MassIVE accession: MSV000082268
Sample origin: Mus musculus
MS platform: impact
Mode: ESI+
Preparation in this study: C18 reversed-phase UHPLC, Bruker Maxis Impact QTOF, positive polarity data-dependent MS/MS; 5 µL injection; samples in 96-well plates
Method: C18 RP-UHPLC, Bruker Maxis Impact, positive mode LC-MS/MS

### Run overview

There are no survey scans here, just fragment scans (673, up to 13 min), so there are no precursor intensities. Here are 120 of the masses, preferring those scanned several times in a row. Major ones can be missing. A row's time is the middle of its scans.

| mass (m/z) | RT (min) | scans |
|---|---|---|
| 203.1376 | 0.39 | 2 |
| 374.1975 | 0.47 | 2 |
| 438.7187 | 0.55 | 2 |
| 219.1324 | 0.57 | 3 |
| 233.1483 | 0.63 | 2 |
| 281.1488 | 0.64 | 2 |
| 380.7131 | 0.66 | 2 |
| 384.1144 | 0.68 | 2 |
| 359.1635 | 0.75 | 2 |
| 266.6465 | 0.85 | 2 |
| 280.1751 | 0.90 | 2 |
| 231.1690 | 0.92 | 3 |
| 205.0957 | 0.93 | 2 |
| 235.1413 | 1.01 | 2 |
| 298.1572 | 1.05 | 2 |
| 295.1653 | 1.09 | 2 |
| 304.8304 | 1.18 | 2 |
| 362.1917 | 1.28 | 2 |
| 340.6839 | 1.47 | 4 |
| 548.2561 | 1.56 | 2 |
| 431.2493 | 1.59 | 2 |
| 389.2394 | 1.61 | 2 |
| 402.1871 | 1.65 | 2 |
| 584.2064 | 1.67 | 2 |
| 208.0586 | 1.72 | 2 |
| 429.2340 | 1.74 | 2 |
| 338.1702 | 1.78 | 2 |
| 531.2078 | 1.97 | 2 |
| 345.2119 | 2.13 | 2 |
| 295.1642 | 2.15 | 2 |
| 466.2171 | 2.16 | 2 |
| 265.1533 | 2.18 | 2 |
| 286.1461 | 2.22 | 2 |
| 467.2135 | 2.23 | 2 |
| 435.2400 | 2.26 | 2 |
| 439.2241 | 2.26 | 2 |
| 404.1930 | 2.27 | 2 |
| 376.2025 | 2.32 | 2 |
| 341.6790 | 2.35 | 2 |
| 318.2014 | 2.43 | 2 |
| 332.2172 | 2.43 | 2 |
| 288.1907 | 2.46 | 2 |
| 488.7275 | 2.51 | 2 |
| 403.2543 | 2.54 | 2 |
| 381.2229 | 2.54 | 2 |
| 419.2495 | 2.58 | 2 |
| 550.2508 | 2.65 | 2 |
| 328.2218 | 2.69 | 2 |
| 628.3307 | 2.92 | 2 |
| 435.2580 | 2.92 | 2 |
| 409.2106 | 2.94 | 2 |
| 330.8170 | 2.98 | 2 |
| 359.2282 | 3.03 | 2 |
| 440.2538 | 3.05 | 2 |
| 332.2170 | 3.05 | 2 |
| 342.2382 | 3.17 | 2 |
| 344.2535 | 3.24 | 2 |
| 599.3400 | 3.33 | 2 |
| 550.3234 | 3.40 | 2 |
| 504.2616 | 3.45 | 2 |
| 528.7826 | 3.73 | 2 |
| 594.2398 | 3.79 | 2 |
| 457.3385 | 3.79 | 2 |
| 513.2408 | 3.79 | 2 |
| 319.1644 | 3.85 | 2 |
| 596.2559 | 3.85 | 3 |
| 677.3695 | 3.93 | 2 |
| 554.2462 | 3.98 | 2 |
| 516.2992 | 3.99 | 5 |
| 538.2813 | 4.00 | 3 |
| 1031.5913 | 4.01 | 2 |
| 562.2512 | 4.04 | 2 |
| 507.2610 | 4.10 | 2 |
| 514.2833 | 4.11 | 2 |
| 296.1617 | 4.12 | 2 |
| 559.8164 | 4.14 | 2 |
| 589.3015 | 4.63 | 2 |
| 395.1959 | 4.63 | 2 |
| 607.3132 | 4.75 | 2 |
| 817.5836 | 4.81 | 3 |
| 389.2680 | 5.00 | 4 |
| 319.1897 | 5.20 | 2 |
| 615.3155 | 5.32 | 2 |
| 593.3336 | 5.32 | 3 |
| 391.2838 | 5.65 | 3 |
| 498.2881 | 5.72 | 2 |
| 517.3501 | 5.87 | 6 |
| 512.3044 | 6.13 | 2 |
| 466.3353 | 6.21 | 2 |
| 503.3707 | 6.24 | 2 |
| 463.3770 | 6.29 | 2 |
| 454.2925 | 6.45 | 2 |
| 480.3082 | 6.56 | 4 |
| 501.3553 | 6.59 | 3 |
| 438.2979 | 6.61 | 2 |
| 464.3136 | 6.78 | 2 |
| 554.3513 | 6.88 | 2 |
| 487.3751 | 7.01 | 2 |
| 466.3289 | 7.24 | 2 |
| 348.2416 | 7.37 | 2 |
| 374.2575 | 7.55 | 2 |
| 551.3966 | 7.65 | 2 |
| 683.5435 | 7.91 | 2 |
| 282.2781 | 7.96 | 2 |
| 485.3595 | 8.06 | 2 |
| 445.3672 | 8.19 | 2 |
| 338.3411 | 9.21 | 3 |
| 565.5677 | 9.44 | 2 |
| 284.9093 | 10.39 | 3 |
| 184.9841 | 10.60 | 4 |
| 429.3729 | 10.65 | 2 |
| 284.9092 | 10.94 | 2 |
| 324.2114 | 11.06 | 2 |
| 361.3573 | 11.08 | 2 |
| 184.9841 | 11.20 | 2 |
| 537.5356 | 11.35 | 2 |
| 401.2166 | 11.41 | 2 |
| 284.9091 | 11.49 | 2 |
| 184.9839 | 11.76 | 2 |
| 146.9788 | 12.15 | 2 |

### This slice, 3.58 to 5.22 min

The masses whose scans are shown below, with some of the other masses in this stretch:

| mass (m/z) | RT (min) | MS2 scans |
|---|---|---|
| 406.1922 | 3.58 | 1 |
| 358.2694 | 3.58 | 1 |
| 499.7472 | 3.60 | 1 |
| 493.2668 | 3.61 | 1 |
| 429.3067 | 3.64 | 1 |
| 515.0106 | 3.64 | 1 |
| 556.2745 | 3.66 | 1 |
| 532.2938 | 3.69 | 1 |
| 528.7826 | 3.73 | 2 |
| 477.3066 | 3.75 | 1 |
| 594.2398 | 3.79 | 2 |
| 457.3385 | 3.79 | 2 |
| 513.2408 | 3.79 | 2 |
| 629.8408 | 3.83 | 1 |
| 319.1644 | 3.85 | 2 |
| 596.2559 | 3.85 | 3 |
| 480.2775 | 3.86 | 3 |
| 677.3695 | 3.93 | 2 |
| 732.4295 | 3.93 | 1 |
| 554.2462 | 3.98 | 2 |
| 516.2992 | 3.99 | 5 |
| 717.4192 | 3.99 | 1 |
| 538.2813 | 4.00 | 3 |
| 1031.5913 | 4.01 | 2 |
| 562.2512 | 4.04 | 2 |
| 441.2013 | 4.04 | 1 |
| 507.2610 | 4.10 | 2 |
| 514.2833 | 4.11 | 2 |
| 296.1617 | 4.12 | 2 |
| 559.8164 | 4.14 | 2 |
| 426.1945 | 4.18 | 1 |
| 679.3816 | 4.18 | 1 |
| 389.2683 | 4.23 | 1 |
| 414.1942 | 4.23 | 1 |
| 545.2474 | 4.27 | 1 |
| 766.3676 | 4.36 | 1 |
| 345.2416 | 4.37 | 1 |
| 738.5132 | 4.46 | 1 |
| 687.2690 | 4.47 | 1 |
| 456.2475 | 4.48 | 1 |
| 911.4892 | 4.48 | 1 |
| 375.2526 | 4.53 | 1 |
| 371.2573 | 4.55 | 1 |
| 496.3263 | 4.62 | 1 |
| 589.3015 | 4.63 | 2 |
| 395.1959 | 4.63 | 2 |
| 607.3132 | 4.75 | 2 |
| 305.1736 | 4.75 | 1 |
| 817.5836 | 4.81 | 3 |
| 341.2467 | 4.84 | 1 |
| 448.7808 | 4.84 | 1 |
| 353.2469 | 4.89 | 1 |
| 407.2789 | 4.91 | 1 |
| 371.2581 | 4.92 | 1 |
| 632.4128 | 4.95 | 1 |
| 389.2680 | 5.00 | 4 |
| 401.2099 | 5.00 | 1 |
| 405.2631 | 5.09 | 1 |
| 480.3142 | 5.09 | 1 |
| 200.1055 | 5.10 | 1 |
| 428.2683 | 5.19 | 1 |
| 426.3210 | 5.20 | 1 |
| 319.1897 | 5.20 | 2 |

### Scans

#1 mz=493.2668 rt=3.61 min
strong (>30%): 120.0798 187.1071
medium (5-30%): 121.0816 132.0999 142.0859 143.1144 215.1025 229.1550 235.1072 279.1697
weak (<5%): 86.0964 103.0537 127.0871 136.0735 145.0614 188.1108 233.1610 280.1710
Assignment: Ion C24H37N4O7+, likely [M+H]+ of C24H36N4O7; structure open. Likely class: Polypeptides.
Possible structures for C24H36N4O7 [M+H]+ (probability): CC(C)CC(NC(=O)C(Cc1ccccc1)NC(=O)C(NC(=O)C(N)CC(=O)O)C(C)C)C(=O)O (in silico): 7%; CCC(C)C(NC(=O)C(Cc1ccccc1)NC(=O)C(NC(=O)C(N)CC(=O)O)C(C)C)C(=O)O (in silico): 3%; something else: 90%
Annotated peaks: m/z 279.1697 C15H23N2O3+; m/z 235.1072 C12H15N2O3+; m/z 215.1025 C9H15N2O4+; m/z 187.1071 C8H15N2O3+; m/z 142.0859 C7H12NO2+; m/z 132.0999 C6H14NO2+; m/z 86.0964 C5H12N+

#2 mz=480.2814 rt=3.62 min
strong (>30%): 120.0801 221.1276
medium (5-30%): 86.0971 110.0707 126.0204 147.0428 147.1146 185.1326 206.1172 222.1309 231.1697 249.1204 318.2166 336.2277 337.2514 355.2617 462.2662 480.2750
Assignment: Best ion formula, uncertain: C23H38N5O6+. Possibly formed in the source.
Annotated peaks: m/z 480.2750 precursor; m/z 462.2662 C23H36N5O5+ (loss of H2O); m/z 249.1204 C13H17N2O3+; m/z 231.1697 C11H23N2O3+; m/z 221.1276 C12H17N2O2+; m/z 206.1172 C12H16NO2+; m/z 147.1146 C11H15+; m/z 147.0428 C9H7O2+; m/z 110.0707 C5H8N3+

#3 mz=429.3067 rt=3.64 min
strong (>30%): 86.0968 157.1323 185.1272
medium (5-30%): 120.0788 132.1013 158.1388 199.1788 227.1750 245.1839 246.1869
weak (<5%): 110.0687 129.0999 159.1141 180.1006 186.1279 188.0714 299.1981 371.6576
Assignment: Ion C21H41N4O5+, likely [M+H]+ of C21H40N4O5; structure open. Likely class: Polypeptides.
Possible structures for C21H40N4O5 [M+H]+ (probability): CC(C)CC(NC(=O)C(CC(C)C)NC(=O)C(CC(C)C)NC(=O)C(C)N)C(=O)O (in silico): 9%; CCC(C)C(NC(=O)C(CC(C)C)NC(=O)C(CC(C)C)NC(=O)C(C)N)C(=O)O (in silico): 3%; something else: 88%
Annotated peaks: m/z 245.1839 C12H25N2O3+; m/z 227.1750 C12H23N2O2+; m/z 199.1788 C11H23N2O+; m/z 185.1272 C9H17N2O2+; m/z 157.1323 C8H17N2O+; m/z 132.1013 C6H14NO2+; m/z 86.0968 C5H12N+

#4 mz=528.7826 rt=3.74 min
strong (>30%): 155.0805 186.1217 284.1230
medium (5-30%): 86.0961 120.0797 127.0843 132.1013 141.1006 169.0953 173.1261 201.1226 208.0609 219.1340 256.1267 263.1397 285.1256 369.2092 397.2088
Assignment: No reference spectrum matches. Formula: undetermined. By mass alone: 132.1013 C6H14NO2+, 86.0961 C5H12N+. Possible markers: 86.0961 (leucine or isoleucine immonium).

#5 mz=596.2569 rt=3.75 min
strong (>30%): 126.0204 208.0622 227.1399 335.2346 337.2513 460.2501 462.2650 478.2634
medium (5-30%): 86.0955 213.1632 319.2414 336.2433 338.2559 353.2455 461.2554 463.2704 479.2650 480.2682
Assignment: Best ion formula, uncertain: C26H46NO10S2+.
Possible structures for C26H45NO10S2 [M+H]+ (probability): 3-Sulfocholyltaurine, CC(CCC(=O)NCCS(=O)(=O)O)C1CCC2C3C(O)CC4CC(OS(=O)(=O)O)CCC4(C)C3CC(O)C12C: 47%; something else: 53%
Annotated peaks: m/z 335.2346 C24H31O+; m/z 227.1399 C16H19O+; m/z 213.1632 C16H21+; m/z 208.0622 C7H14NO4S+; m/z 126.0204 C2H8NO3S+; m/z 86.0955 C5H12N+

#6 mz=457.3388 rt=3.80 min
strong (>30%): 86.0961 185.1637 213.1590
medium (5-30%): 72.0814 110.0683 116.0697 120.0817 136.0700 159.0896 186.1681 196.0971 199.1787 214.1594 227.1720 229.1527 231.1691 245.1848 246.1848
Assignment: Ion C23H45N4O5+, likely [M+H]+ of C23H44N4O5; structure open.
Annotated peaks: m/z 246.1848 C16H24NO+; m/z 245.1848 C12H25N2O3+; m/z 231.1691 C11H23N2O3+; m/z 229.1527 C11H21N2O3+; m/z 227.1720 C12H23N2O2+; m/z 213.1590 C11H21N2O2+; m/z 199.1787 C11H23N2O+; m/z 185.1637 C10H21N2O+; m/z 159.0896 C10H11N2+; m/z 136.0700 C3H10N3O3+; m/z 116.0697 C5H10NO2+; m/z 86.0961 C5H12N+; m/z 72.0814 C4H10N+

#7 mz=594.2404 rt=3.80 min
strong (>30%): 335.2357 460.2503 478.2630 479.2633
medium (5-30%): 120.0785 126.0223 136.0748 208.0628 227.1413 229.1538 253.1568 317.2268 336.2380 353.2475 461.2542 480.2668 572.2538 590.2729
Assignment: Ion C26H44NO10S2+, likely [M+H]+ of C26H43NO10S2; structure open. Likely class: Steroids and steroid derivatives.
Annotated peaks: m/z 353.2475 C21H37O2S+; m/z 317.2268 C21H33S+; m/z 253.1568 C18H21O+; m/z 227.1413 C16H19O+; m/z 208.0628 C7H14NO4S+; m/z 136.0748 C8H10NO+

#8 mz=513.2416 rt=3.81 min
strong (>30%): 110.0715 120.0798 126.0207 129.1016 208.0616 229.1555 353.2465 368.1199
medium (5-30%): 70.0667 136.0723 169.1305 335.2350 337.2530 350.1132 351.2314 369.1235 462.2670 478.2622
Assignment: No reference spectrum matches. Formula: undetermined.

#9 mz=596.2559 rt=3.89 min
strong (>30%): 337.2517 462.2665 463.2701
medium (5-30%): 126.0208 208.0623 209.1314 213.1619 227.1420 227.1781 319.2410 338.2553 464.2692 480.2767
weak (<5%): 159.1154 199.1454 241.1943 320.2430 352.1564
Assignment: Tentatively 3-Sulfocholyltaurine, CC(CCC(=O)NCCS(=O)(=O)O)C1CCC2C3C(O)CC4CC(OS(=O)(=O)O)CCC4(C)C3CC(O)C12C or a related isomer (C26H45NO10S2, [M+H]+). Likely class: Steroids and steroid derivatives.
Possible structures for C26H45NO10S2 [M+H]+ (probability): 3-Sulfocholyltaurine, CC(CCC(=O)NCCS(=O)(=O)O)C1CCC2C3C(O)CC4CC(OS(=O)(=O)O)CCC4(C)C3CC(O)C12C: 40%; CC(CCC(=O)NCCS(=O)(=O)O)C1CCC2C3C(OS(=O)(=O)O)CC4CC(O)CCC4(C)C3CC(O)C12C: 13%; CC(CCC(=O)NCCS(=O)(=O)O)C1CCC2C3C(OS(=O)(=O)O)C(O)C4CC(O)CCC4(C)C3CCC12C: 6%; something else: 41%
Annotated peaks: m/z 227.1781 C17H23+; m/z 227.1420 C16H19O+; m/z 213.1619 C16H21+; m/z 209.1314 C16H17+; m/z 208.0623 C7H14NO4S+; m/z 199.1454 C15H19+; m/z 126.0208 C2H8NO3S+

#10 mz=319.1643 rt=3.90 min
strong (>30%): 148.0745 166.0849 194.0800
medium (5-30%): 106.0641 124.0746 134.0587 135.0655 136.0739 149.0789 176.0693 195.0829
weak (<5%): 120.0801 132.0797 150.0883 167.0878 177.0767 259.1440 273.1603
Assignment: Ion C17H23N2O4+, likely [M+H]+ of C17H22N2O4; structure open.
Annotated peaks: m/z 194.0800 C10H12NO3+; m/z 176.0693 C10H10NO2+; m/z 166.0849 C9H12NO2+; m/z 148.0745 C9H10NO+; m/z 136.0739 C8H10NO+; m/z 134.0587 C8H8NO+; m/z 124.0746 C7H10NO+; m/z 106.0641 C7H8N+

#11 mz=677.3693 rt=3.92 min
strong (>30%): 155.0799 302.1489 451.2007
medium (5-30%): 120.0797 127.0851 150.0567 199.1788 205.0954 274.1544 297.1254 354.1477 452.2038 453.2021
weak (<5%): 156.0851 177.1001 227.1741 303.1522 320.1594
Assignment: Ion C33H53N6O7S+, likely [M+H]+ of C33H52N6O7S; structure open. Likely class: Polypeptides.
Annotated peaks: m/z 453.2021 C22H33N2O6S+; m/z 451.2007 C21H31N4O5S+; m/z 205.0954 C11H13N2O2+; m/z 199.1788 C11H23N2O+; m/z 177.1001 C10H13N2O+; m/z 155.0799 C7H11N2O2+; m/z 150.0567 C5H12NO2S+; m/z 127.0851 C6H11N2O+

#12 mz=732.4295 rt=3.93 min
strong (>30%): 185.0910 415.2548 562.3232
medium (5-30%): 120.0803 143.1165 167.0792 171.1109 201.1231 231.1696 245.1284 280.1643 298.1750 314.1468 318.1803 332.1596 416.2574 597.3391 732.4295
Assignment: Ion C36H58N7O9+, likely [M+H]+ of C36H57N7O9; structure open.
Annotated peaks: m/z 732.4295 precursor; m/z 314.1468 C17H20N3O3+; m/z 280.1643 C14H22N3O3+; m/z 231.1696 C11H23N2O3+; m/z 201.1231 C9H17N2O3+; m/z 185.0910 C8H13N2O3+; m/z 171.1109 C8H15N2O2+; m/z 167.0792 C8H11N2O2+; m/z 143.1165 C7H15N2O+

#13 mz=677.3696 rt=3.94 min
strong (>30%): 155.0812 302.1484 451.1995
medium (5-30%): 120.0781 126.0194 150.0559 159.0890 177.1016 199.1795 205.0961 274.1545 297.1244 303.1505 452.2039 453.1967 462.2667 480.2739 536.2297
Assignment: Ion C33H53N6O7S+, likely [M+H]+ of C33H52N6O7S; structure open. Likely class: Polypeptides.
Annotated peaks: m/z 453.1967 C25H29N2O6+; m/z 451.1995 C21H31N4O5S+; m/z 205.0961 C11H13N2O2+; m/z 199.1795 C11H23N2O+; m/z 177.1016 C10H13N2O+; m/z 155.0812 C7H11N2O2+

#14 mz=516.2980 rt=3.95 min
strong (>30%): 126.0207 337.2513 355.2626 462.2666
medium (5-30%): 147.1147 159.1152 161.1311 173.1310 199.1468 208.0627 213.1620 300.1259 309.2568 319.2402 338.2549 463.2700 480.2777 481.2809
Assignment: Ion C26H46NO7S+, likely [M+H]+ of C26H45NO7S; structure open. Likely class: Steroids and steroid derivatives.
Annotated peaks: m/z 462.2666 C26H40NO4S+ (loss of 3 H2O); m/z 319.2402 C24H31+; m/z 300.1259 C14H22NO4S+; m/z 213.1620 C16H21+; m/z 208.0627 C7H14NO4S+; m/z 199.1468 C15H19+; m/z 173.1310 C13H17+; m/z 161.1311 C12H17+; m/z 159.1152 C12H15+; m/z 147.1147 C11H15+; m/z 126.0207 C2H8NO3S+

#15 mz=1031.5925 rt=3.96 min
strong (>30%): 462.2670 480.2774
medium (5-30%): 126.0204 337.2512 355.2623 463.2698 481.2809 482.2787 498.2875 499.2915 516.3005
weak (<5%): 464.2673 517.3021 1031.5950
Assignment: Ion formula C52H91N2O14S2+; adduct and structure open. Likely class: Steroids and steroid derivatives.
Annotated peaks: m/z 482.2787 C36H36N+; m/z 126.0204 C2H8NO3S+

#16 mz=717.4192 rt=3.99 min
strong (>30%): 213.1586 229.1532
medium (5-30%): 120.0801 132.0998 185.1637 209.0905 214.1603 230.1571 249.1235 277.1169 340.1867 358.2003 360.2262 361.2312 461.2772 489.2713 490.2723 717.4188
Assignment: Ion C36H57N6O9+, likely [M+H]+ of C36H56N6O9; structure open.
Annotated peaks: m/z 717.4188 precursor; m/z 489.2713 C27H39NO7+•; m/z 360.2262 C20H30N3O3+; m/z 340.1867 C21H26NO3+; m/z 229.1532 C11H21N2O3+; m/z 213.1586 C11H21N2O2+; m/z 209.0905 C10H13N2O3+; m/z 185.1637 C10H21N2O+

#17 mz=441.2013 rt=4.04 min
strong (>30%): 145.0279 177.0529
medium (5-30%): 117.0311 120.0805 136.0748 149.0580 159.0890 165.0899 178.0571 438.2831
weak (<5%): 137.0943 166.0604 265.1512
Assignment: C24H28N2O6, [M+H]+: Diferuloyl putrescine or an isomer (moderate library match). COc1cc(C=CC(=O)NCCCCNC(=O)C=Cc2ccc(O)c(OC)c2)ccc1O. Belongs to Phenols.
Annotated peaks: m/z 265.1512 C14H21N2O3+; m/z 177.0529 C10H9O3+; m/z 149.0580 C9H9O2+; m/z 145.0279 C9H5O2+

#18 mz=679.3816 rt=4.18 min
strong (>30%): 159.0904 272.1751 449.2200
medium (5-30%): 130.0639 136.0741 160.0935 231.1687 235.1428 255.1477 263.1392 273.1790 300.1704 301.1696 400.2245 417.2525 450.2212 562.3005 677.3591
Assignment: Ion C36H51N6O7+, likely [M+H]+ of C36H50N6O7; structure open.
Possible structures for C36H50N6O7 [M+H]+ (probability): CC(C)CC(NC(=O)C(Cc1c[nH]c2ccccc12)NC(=O)C(NC(=O)C(N)Cc1ccc(O)cc1)C(C)C)C(=O)NC(C(=O)O)C(C)C (in silico): 6%; CCC(C)C(NC(=O)C(Cc1c[nH]c2ccccc12)NC(=O)C(NC(=O)C(N)Cc1ccc(O)cc1)C(C)C)C(=O)NC(C(=O)O)C(C)C (in silico): 4%; something else: 90%
Annotated peaks: m/z 449.2200 C21H31N5O6+•; m/z 417.2525 C27H33N2O2+; m/z 400.2245 C27H30NO2+; m/z 255.1477 C16H19N2O+; m/z 235.1428 C13H19N2O2+; m/z 231.1687 C11H23N2O3+; m/z 159.0904 C10H11N2+; m/z 136.0741 C8H10NO+; m/z 130.0639 C9H8N+

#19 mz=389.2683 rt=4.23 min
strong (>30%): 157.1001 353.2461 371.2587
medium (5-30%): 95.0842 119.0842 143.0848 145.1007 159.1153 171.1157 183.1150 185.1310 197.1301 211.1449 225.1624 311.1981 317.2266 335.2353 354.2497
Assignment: 3alpha,6beta,7beta,12alpha-Tetrahydroxy-5beta-cholan-24-oic Acid, C24H40O6, [M+H-2H2O]+, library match (level 2). SMILES CC(CCC(=O)O)C1CCC2C3C(O)C(O)C4CC(O)CCC4(C)C3CC(O)C12C The spectrum does not separate it from 1beta-Hydroxycholic acid (CC(CCC(=O)O)C1CCC2C3C(O)CC4CC(O)CC(O)C4(C)C3CC(O)C12C). Compound class: Steroids and steroid derivatives.
Annotated peaks: m/z 353.2461 C24H33O2+ (loss of 2 H2O); m/z 335.2353 C24H31O+ (loss of 3 H2O); m/z 311.1981 C21H27O2+; m/z 225.1624 C17H21+; m/z 211.1449 C16H19+; m/z 197.1301 C15H17+; m/z 185.1310 C14H17+; m/z 183.1150 C14H15+; m/z 171.1157 C13H15+; m/z 159.1153 C12H15+; m/z 157.1001 C12H13+; m/z 145.1007 C11H13+; m/z 143.0848 C11H11+; m/z 119.0842 C9H11+; m/z 95.0842 C7H11+

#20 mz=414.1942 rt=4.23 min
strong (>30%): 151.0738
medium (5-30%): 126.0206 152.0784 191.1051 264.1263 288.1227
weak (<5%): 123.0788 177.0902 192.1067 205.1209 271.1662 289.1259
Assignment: Ion C20H32NO6S+, likely [M+H]+ of C20H31NO6S; structure open. Likely class: Benzopyrans.
Possible structures for C20H31NO6S [M+H]+ (probability): Cc1c(O)cc2c(c1C)OC(C)(CCCC(C)C(=O)NCCS(=O)(=O)O)CC2 (in silico): 23%; something else: 77%
Annotated peaks: m/z 288.1227 C13H22NO4S+; m/z 191.1051 C12H15O2+; m/z 151.0738 C9H11O2+; m/z 126.0206 C2H8NO3S+

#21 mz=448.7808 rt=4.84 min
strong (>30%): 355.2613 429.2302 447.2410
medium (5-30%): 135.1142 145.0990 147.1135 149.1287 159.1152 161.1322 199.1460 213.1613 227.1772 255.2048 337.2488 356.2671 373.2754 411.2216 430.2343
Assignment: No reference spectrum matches. Formula: undetermined. By mass alone: 161.1322 C12H17+, 159.1152 C12H15+.

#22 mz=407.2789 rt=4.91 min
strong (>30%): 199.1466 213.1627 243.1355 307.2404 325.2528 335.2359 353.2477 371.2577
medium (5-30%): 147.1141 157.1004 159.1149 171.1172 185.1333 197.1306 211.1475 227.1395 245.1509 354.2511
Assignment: Neutral formula C24H38O5 ([M+H]+); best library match 3-alpha-7-beta-12-keto, SMILES CC(CCC(=O)O)C1CCC2C3C(O)CC4CC(O)CCC4(C)C3CC(=O)C12C. Compound class: Lipids and lipid-like molecules > Steroids and steroid derivatives.
Annotated peaks: m/z 371.2577 C24H35O3+ (loss of 2 H2O); m/z 335.2359 C24H31O+; m/z 307.2404 C23H31+; m/z 245.1509 C16H21O2+; m/z 213.1627 C16H21+; m/z 211.1475 C16H19+; m/z 199.1466 C15H19+; m/z 197.1306 C15H17+; m/z 159.1149 C12H15+; m/z 157.1004 C12H13+

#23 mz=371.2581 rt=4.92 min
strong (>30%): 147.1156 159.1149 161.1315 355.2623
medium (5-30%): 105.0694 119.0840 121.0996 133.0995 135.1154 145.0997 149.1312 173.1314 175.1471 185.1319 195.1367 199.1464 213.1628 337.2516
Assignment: Elutes with scan 22, and the two masses fit one molecule, C24H38O5, as [M+H]+ there and [M+H-2H2O]+ here. That would make the ion C24H35O3+.
Annotated peaks: m/z 213.1628 C16H21+; m/z 199.1464 C15H19+; m/z 195.1367 C12H19O2+; m/z 185.1319 C14H17+; m/z 175.1471 C13H19+; m/z 173.1314 C13H17+; m/z 161.1315 C12H17+; m/z 159.1149 C12H15+; m/z 149.1312 C11H17+; m/z 147.1156 C11H15+; m/z 145.0997 C11H13+; m/z 135.1154 C10H15+; m/z 133.0995 C10H13+; m/z 121.0996 C9H13+; m/z 119.0840 C9H11+; m/z 105.0694 C8H9+

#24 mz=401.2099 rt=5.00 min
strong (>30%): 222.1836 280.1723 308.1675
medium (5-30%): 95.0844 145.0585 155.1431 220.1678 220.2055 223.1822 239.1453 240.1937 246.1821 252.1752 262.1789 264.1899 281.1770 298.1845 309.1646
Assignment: Ion C19H33N2O5S+, likely [M+H]+ of C19H32N2O5S; structure open. Likely class: Carboxylic acids and derivatives. A better scan would help confirm this.
Annotated peaks: m/z 308.1675 C17H26NO2S+ (loss of C2H7NO3); m/z 280.1723 C16H26NOS+; m/z 262.1789 C16H24NO2+; m/z 252.1752 C15H26NS+; m/z 246.1821 C16H24NO+; m/z 240.1937 C14H26NO2+; m/z 239.1453 C14H23OS+; m/z 222.1836 C14H24NO+; m/z 220.2055 C15H26N+; m/z 220.1678 C14H22NO+; m/z 145.0585 C5H9N2O3+; m/z 95.0844 C7H11+

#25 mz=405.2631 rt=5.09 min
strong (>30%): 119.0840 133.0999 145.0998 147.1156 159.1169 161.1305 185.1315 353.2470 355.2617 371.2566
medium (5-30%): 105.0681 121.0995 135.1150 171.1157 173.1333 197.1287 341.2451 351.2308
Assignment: Ion formula C24H37O5+; adduct and structure open. Likely class: Steroids and steroid derivatives.
Annotated peaks: m/z 351.2308 C24H31O2+ (loss of 3 H2O); m/z 341.2451 C23H33O2+ (loss of CH2O2 + H2O); m/z 185.1315 C14H17+; m/z 171.1157 C13H15+; m/z 161.1305 C12H17+; m/z 147.1156 C11H15+; m/z 145.0998 C11H13+; m/z 135.1150 C10H15+; m/z 133.0999 C10H13+; m/z 121.0995 C9H13+; m/z 119.0840 C9H11+; m/z 105.0681 C8H9+

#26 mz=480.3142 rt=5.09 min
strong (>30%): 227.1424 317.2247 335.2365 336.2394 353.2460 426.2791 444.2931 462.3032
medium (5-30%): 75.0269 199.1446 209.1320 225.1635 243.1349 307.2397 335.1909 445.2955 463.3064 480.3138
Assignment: [M+H]+ of C27H45NO4S, probably CSCCNC(=O)CCC(C)C1CCC2C3C(=O)CC4CC(O)CCC4(C)C3CC(O)C12C. Likely class: Steroids and steroid derivatives.
Possible structures for C27H45NO4S [M+H]+ (probability): CSCCNC(=O)CCC(C)C1CCC2C3C(=O)CC4CC(O)CCC4(C)C3CC(O)C12C: 74%; something else: 26%
Annotated peaks: m/z 480.3138 precursor; m/z 462.3032 C27H44NO3S+ (loss of H2O); m/z 426.2791 C27H40NOS+ (loss of 3 H2O); m/z 335.1909 C19H29NO2S+•; m/z 317.2247 C24H29+; m/z 243.1349 C16H19O2+; m/z 227.1424 C16H19O+; m/z 225.1635 C17H21+; m/z 209.1320 C16H17+

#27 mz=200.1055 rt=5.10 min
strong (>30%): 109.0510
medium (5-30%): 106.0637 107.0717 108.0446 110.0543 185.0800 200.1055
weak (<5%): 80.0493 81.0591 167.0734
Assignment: Tentatively 3-(4-methylanilino)phenol, Cc1ccc(Nc2cccc(O)c2)cc1 or a related isomer (C13H13NO, [M+H]+). Likely class: Benzene and substituted derivatives.
Annotated peaks: m/z 200.1055 precursor; m/z 109.0510 C6H7NO+•; m/z 108.0446 C6H6NO+ (loss of C7H8); m/z 107.0717 C7H9N+•; m/z 106.0637 C7H8N+ (loss of C6H6O)

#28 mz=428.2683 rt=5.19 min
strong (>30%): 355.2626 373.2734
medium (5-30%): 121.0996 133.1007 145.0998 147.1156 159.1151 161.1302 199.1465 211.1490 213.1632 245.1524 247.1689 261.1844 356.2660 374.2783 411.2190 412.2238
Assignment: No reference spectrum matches. Formula: undetermined. By mass alone: 159.1151 C12H15+, 147.1156 C11H15+, 145.0998 C11H13+, 133.1007 C10H13+.

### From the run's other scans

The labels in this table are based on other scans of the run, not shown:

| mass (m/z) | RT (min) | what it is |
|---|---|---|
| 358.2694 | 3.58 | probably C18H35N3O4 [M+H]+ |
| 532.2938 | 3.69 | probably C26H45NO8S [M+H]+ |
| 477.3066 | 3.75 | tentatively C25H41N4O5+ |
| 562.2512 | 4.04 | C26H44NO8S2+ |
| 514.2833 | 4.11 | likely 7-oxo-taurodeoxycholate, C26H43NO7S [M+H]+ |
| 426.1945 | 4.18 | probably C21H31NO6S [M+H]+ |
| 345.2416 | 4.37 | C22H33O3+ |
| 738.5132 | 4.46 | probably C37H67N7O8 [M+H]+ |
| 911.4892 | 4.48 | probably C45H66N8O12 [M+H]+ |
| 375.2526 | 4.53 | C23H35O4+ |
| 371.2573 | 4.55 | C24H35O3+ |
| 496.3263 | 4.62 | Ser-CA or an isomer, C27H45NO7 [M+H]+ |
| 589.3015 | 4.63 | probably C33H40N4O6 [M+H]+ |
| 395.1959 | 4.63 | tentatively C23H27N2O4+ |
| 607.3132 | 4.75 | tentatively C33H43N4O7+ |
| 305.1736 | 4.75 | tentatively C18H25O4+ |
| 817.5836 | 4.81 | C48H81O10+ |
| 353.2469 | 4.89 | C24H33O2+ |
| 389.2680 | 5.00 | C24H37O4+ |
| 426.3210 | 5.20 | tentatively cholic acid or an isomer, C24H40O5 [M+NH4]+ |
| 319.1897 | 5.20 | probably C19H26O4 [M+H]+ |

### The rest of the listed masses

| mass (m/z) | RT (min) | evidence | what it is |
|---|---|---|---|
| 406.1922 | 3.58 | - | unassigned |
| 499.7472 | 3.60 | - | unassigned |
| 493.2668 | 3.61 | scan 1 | probably C24H36N4O7 [M+H]+ |
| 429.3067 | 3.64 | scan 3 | probably C21H40N4O5 [M+H]+ |
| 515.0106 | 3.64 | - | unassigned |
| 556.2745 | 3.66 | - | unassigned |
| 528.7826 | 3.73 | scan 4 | unassigned |
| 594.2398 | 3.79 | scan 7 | probably C26H43NO10S2 [M+H]+ |
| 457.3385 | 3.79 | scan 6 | probably C23H44N4O5 [M+H]+ |
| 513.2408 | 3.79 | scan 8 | unassigned |
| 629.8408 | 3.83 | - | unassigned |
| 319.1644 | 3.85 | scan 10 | probably C17H22N2O4 [M+H]+ |
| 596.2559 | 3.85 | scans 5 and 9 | tentatively 3-Sulfocholyltaurine or an isomer, C26H45NO10S2 [M+H]+ |
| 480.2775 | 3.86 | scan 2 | tentatively C23H38N5O6+ |
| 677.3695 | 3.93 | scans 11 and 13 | probably C33H52N6O7S [M+H]+ |
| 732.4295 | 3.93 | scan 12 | probably C36H57N7O9 [M+H]+ |
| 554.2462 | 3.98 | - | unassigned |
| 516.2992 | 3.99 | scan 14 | probably C26H45NO7S [M+H]+ |
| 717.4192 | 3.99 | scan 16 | probably C36H56N6O9 [M+H]+ |
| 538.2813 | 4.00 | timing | probably [M+Na]+ of the molecule that gives 516.2992 (C26H45NO7S) |
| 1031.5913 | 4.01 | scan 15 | C52H91N2O14S2+ |
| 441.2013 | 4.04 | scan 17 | tentatively Diferuloyl putrescine or an isomer, C24H28N2O6 [M+H]+ |
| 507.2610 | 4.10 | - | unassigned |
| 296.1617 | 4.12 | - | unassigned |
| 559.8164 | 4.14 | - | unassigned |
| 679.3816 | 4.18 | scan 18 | probably C36H50N6O7 [M+H]+ |
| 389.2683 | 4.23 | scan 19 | putatively 3alpha,6beta,7beta,12alpha-Tetrahydroxy-5beta-cholan-24-oic Acid or an isomer, C24H40O6 [M+H-2H2O]+ |
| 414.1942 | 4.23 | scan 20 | probably C20H31NO6S [M+H]+ |
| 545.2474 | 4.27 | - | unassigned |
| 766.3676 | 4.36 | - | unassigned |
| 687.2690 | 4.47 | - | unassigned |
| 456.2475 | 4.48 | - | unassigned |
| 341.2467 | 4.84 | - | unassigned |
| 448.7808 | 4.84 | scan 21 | unassigned |
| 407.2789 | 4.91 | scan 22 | putatively 3-alpha-7-beta-12-keto, C24H38O5 [M+H]+ |
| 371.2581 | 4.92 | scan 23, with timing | probably [M+H-2H2O]+ of the molecule that gives 407.2789 (putatively 3-alpha-7-beta-12-keto) |
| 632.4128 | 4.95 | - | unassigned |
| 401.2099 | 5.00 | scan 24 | probably C19H32N2O5S [M+H]+ |
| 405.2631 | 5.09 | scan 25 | C24H37O5+ |
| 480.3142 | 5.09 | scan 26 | likely CSCCNC(=O)CCC(C)C1CCC2C3C(=O)CC4CC(O)CCC4(C)C3CC(O)C12C, C27H45NO4S [M+H]+ |
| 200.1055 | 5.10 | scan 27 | tentatively 3-(4-methylanilino)phenol or an isomer, C13H13NO [M+H]+ |
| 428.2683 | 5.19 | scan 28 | unassigned |

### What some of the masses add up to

- At 3.99 min, 2 masses probably come from one molecule, C26H45NO7S: 516.2992 [M+H]+ and 538.2813 [M+Na]+.
- At 4.91 min, 2 masses probably come from one molecule, putatively 3-alpha-7-beta-12-keto (C24H38O5): 407.2789 [M+H]+ and 371.2581 [M+H-2H2O]+.